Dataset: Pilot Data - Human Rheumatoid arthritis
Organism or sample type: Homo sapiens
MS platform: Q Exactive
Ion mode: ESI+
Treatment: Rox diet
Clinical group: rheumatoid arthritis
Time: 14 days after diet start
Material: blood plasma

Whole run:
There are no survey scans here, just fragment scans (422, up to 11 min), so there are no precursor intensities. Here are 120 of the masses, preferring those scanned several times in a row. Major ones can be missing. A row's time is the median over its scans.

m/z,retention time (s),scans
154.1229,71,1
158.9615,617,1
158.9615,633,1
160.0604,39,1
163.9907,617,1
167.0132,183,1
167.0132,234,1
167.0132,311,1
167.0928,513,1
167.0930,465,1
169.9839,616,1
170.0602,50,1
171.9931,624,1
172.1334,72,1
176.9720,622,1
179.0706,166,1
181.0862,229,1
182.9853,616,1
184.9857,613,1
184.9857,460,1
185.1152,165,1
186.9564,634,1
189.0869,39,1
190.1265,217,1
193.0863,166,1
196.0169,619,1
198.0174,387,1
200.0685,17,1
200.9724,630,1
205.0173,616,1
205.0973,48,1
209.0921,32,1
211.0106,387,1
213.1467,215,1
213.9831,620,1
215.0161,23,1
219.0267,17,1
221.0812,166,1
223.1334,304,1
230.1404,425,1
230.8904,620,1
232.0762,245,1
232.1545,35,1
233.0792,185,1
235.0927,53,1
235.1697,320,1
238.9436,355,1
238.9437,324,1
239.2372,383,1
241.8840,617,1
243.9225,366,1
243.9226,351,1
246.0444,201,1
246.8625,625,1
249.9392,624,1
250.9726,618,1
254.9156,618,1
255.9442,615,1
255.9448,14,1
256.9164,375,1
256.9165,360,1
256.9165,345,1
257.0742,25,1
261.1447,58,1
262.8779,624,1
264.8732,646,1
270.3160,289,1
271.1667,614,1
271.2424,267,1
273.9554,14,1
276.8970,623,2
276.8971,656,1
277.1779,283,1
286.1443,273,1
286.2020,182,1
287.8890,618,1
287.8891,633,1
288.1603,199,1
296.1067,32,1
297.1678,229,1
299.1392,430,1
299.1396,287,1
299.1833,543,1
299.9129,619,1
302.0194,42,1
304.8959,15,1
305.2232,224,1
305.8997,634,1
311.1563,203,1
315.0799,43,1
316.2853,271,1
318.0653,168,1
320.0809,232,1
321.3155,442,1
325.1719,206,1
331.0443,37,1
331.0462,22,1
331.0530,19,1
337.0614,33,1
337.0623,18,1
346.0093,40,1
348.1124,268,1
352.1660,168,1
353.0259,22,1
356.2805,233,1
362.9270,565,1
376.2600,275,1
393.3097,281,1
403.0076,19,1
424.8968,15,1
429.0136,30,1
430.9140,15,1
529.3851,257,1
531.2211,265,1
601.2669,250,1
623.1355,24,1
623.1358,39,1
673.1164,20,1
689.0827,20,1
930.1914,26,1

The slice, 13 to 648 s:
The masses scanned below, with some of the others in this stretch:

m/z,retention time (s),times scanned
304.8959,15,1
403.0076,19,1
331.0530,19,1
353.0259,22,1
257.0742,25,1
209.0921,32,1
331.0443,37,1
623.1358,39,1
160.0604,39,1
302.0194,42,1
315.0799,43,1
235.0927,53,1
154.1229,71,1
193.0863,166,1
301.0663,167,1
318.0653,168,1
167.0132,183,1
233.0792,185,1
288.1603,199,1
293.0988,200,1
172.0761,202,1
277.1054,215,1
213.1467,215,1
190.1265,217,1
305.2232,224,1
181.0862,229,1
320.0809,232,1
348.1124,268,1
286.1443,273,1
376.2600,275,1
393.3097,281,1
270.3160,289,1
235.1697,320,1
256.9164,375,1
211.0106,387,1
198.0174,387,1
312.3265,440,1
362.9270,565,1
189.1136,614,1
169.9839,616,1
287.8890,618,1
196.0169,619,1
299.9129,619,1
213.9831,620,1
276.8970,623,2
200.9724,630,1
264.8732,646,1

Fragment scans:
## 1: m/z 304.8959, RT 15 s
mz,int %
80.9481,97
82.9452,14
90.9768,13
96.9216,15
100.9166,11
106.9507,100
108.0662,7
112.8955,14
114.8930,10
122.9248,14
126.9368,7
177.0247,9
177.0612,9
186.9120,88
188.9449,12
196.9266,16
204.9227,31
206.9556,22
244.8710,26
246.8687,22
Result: Likely inorganic or metal-containing ion.

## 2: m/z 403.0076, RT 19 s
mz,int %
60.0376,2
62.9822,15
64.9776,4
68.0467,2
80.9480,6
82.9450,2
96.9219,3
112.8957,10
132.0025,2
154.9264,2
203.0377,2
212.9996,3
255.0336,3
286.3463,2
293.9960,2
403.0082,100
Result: Likely inorganic or metal-containing ion. A better scan would help confirm this.

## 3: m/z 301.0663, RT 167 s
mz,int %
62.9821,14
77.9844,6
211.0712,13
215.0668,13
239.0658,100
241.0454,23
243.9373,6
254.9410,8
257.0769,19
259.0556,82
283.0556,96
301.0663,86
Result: Precursor loses H2O to 283.0556, C2H2O to 259.0556, CO2 to 257.0769, C2H4O2 to 241.0454. Tentative formulas, best first: C11H13N2O8+, score 0.83; C13H18O4PS+, score 0.11. Top candidate: [M+H]+ of C11H12N2O8. If C11H13N2O8+: assigned product ions: 283.0556 C11H11N2O7+, 259.0556 C9H11N2O7+, 241.0454 C9H9N2O6+, 239.0658 C10H11N2O5+.

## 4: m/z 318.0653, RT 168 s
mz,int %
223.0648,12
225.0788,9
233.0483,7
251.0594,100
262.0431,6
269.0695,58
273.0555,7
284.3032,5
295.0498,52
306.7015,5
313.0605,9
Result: Likely metal adduct ion.

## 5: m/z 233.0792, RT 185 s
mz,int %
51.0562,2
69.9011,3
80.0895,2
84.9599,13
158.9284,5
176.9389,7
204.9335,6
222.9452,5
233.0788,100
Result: Likely inorganic or metal-containing ion.

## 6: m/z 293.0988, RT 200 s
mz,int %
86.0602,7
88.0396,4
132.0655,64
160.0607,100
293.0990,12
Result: Fragment formulas: 160.0607 C6H10NO4+, 132.0655 C5H10NO3+, 88.0396 C3H6NO2+, 86.0602 C4H8NO+. [M+H]+ of C10H16N2O8, probably EDTA, O=C(O)CN(CCN(CC(=O)O)CC(=O)O)CC(=O)O. Class: Carboxylic acids and derivatives.
Structure candidates for C10H16N2O8 [M+H]+, most likely first: EDTA, O=C(O)CN(CCN(CC(=O)O)CC(=O)O)CC(=O)O 0.90; other 0.10

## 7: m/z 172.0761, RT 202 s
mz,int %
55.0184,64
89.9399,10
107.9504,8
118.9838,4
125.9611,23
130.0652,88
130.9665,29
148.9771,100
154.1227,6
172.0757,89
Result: Precursor loses C2H2O to 130.0652. Fragment formulas: 130.0652 C9H8N+, 55.0184 C3H3O+. [M+H-H2O]+ of C11H11NO2; best candidate, uncertain: Indole-3-propionic acid, O=C(O)CCc1c[nH]c2ccccc12.

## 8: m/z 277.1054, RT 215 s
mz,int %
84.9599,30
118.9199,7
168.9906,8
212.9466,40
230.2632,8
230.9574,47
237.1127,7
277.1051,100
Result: Likely inorganic or metal-containing ion.

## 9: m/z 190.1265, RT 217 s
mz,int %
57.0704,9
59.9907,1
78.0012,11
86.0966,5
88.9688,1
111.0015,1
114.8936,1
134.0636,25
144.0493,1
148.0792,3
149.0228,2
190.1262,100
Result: Precursor loses C3H6 to 148.0792, C4H8 to 134.0636. Assigned product ions: 148.0792 C6H14NOS+, 134.0636 C5H12NOS+, 86.0966 C5H12N+, 78.0012 CH4NOS+, 59.9907 CH2NS+, 57.0704 C4H9+. C9H20NOS+; most likely C9H19NOS as [M+H]+. No structure assigned.

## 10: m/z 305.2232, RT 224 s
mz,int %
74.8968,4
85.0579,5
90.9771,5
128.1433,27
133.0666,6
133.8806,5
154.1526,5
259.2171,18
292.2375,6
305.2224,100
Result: Precursor loses CH2O2 to 259.2171. Assigned product ions: 259.2171 C17H27N2+, 128.1433 C8H18N+. Best ion formula, uncertain: C18H29N2O2+.

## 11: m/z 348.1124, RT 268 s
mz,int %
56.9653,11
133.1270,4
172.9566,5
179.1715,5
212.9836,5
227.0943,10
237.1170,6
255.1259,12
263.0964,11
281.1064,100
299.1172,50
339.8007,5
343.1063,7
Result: Likely metal adduct ion.

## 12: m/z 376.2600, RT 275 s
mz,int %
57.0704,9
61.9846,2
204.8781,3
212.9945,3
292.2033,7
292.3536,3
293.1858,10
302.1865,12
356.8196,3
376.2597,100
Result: Peaks explained: 302.1865 C17H24N3O2+, 293.1858 C16H25N2O3+. [M+H]+ of C21H33N3O3, probably CC(C)(C)C(=O)Nc1cc(NC(=O)C(C)(C)C)cc(NC(=O)C(C)(C)C)c1.
Structure candidates for C21H33N3O3 [M+H]+, most likely first: CC(C)(C)C(=O)Nc1cc(NC(=O)C(C)(C)C)cc(NC(=O)C(C)(C)C)c1 0.71; other 0.29

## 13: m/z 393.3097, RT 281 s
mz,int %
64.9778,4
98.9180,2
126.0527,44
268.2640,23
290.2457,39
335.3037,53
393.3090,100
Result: [M+Na]+ of C21H42N2O3; probably Myristamidopropyl betaine, CCCCCCCCCCCCCC(=O)NCCC[N+](C)(C)CC(=O)[O-] or a near isomer. Class: Carboxylic acids and derivatives.

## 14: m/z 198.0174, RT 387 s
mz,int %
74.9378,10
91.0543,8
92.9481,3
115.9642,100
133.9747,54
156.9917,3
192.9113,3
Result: Likely inorganic or metal-containing ion.

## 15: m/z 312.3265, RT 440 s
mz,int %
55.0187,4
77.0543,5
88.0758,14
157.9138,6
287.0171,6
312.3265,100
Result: Fragment formulas: 88.0758 C4H10NO+, 55.0187 C3H3O+. C20H42NO+; most likely C20H41NO as [M+H]+. No structure assigned.
Structure candidates for C20H41NO [M+H]+, most likely first: 4-hexadecylmorpholine, CCCCCCCCCCCCCCCCN1CCOCC1 0.11; other 0.89

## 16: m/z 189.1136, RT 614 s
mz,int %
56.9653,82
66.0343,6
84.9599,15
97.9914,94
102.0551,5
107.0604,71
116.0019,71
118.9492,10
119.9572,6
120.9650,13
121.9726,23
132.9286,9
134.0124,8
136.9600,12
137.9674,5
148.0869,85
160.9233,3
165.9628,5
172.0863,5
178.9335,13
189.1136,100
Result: Ion formula C10H13N4+; adduct and structure open. A better scan would help confirm this. Some main peaks are unassigned, so the spectrum may be mixed.

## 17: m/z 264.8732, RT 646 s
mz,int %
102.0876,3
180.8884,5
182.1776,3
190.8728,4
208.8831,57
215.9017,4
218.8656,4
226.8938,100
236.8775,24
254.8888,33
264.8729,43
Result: Likely inorganic or metal-containing ion.

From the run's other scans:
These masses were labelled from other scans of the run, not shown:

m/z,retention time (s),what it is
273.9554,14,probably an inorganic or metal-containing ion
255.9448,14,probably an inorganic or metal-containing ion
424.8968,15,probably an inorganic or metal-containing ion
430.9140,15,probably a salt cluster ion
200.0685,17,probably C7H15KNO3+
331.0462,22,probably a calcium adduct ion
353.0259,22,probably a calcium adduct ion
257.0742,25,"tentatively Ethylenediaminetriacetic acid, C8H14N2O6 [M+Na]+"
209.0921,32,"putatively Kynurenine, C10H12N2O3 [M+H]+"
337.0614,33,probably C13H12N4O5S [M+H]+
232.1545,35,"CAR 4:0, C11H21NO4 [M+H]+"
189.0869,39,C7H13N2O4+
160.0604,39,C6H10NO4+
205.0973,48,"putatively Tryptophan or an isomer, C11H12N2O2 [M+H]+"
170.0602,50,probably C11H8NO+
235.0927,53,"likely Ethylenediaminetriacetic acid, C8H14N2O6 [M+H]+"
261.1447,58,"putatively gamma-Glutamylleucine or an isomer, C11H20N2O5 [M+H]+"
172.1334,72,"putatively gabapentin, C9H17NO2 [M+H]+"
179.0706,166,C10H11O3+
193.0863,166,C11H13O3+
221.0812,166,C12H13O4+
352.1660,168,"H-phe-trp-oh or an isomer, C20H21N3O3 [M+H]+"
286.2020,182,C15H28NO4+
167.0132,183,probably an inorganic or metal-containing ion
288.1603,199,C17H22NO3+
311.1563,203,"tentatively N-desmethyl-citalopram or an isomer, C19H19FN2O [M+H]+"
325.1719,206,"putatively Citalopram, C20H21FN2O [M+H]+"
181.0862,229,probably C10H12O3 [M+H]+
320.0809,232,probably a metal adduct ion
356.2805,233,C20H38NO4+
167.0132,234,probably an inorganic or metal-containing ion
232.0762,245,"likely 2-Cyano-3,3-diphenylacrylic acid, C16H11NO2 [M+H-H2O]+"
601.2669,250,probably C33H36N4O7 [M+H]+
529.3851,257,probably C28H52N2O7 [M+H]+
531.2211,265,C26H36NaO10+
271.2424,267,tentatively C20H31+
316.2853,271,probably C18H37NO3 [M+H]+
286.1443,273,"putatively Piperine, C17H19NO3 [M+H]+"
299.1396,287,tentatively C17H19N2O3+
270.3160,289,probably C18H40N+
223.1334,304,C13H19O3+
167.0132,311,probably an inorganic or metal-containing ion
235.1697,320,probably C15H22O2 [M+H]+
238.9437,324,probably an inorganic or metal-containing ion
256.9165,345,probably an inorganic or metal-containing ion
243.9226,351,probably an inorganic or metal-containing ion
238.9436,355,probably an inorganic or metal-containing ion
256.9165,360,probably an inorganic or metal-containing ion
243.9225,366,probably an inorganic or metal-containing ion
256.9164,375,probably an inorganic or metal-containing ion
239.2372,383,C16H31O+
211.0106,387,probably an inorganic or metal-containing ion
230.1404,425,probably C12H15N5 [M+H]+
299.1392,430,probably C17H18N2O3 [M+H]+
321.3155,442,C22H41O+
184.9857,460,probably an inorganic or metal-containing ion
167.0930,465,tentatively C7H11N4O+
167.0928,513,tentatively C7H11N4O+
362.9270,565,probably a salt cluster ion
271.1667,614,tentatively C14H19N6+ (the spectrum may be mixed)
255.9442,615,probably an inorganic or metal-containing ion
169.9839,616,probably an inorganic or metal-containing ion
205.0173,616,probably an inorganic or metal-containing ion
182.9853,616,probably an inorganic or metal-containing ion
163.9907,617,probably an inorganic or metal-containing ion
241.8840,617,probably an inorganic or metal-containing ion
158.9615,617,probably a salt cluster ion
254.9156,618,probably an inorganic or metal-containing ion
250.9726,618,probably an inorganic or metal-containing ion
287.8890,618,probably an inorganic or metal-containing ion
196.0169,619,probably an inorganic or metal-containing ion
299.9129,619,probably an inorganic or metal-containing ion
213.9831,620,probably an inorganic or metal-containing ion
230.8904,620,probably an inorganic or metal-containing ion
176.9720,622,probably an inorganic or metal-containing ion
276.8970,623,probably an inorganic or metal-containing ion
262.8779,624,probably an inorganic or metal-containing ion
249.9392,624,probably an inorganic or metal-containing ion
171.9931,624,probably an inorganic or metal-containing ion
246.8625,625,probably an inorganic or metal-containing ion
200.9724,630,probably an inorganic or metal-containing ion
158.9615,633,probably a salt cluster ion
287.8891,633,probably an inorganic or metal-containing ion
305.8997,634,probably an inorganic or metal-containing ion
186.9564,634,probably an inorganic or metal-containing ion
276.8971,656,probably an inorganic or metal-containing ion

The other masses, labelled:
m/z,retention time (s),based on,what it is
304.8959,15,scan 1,probably an inorganic or metal-containing ion
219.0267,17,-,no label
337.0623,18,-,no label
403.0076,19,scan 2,probably an inorganic or metal-containing ion
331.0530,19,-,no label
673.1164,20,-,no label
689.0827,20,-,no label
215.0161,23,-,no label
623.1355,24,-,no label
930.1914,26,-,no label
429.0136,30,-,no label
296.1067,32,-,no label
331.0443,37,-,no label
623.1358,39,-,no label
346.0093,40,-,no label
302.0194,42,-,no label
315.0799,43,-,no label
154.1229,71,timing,probably [M+H-H2O]+ of the molecule that gives 172.1334 (putatively gabapentin)
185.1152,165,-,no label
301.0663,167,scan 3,no label
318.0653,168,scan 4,probably a metal adduct ion
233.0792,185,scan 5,probably an inorganic or metal-containing ion
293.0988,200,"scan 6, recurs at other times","likely EDTA, C10H16N2O8 [M+H]+, usually a lab contaminant (perhaps background, or a peak's tail)"
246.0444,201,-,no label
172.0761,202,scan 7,"tentatively Indole-3-propionic acid, C11H11NO2 [M+H-H2O]+"
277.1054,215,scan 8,probably an inorganic or metal-containing ion
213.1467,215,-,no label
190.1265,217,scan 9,probably C9H19NOS [M+H]+
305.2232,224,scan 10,tentatively C18H29N2O2+
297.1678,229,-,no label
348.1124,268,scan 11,probably a metal adduct ion
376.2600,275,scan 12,"likely CC(C)(C)C(=O)Nc1cc(NC(=O)C(C)(C)C)cc(NC(=O)C(C)(C)C)c1, C21H33N3O3 [M+H]+, usually a lab contaminant"
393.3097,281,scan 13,"likely Myristamidopropyl betaine or an isomer, C21H42N2O3 [M+Na]+, usually a lab contaminant"
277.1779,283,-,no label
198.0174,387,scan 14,probably an inorganic or metal-containing ion
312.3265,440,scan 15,probably C20H41NO [M+H]+
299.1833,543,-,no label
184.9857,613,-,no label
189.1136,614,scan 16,probably C10H13N4+ (the spectrum may be mixed)
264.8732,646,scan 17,probably an inorganic or metal-containing ion

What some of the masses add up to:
- At 72 s, 2 masses probably come from one molecule, putatively gabapentin (C9H17NO2): 172.1334 [M+H]+ and 154.1229 [M+H-H2O]+.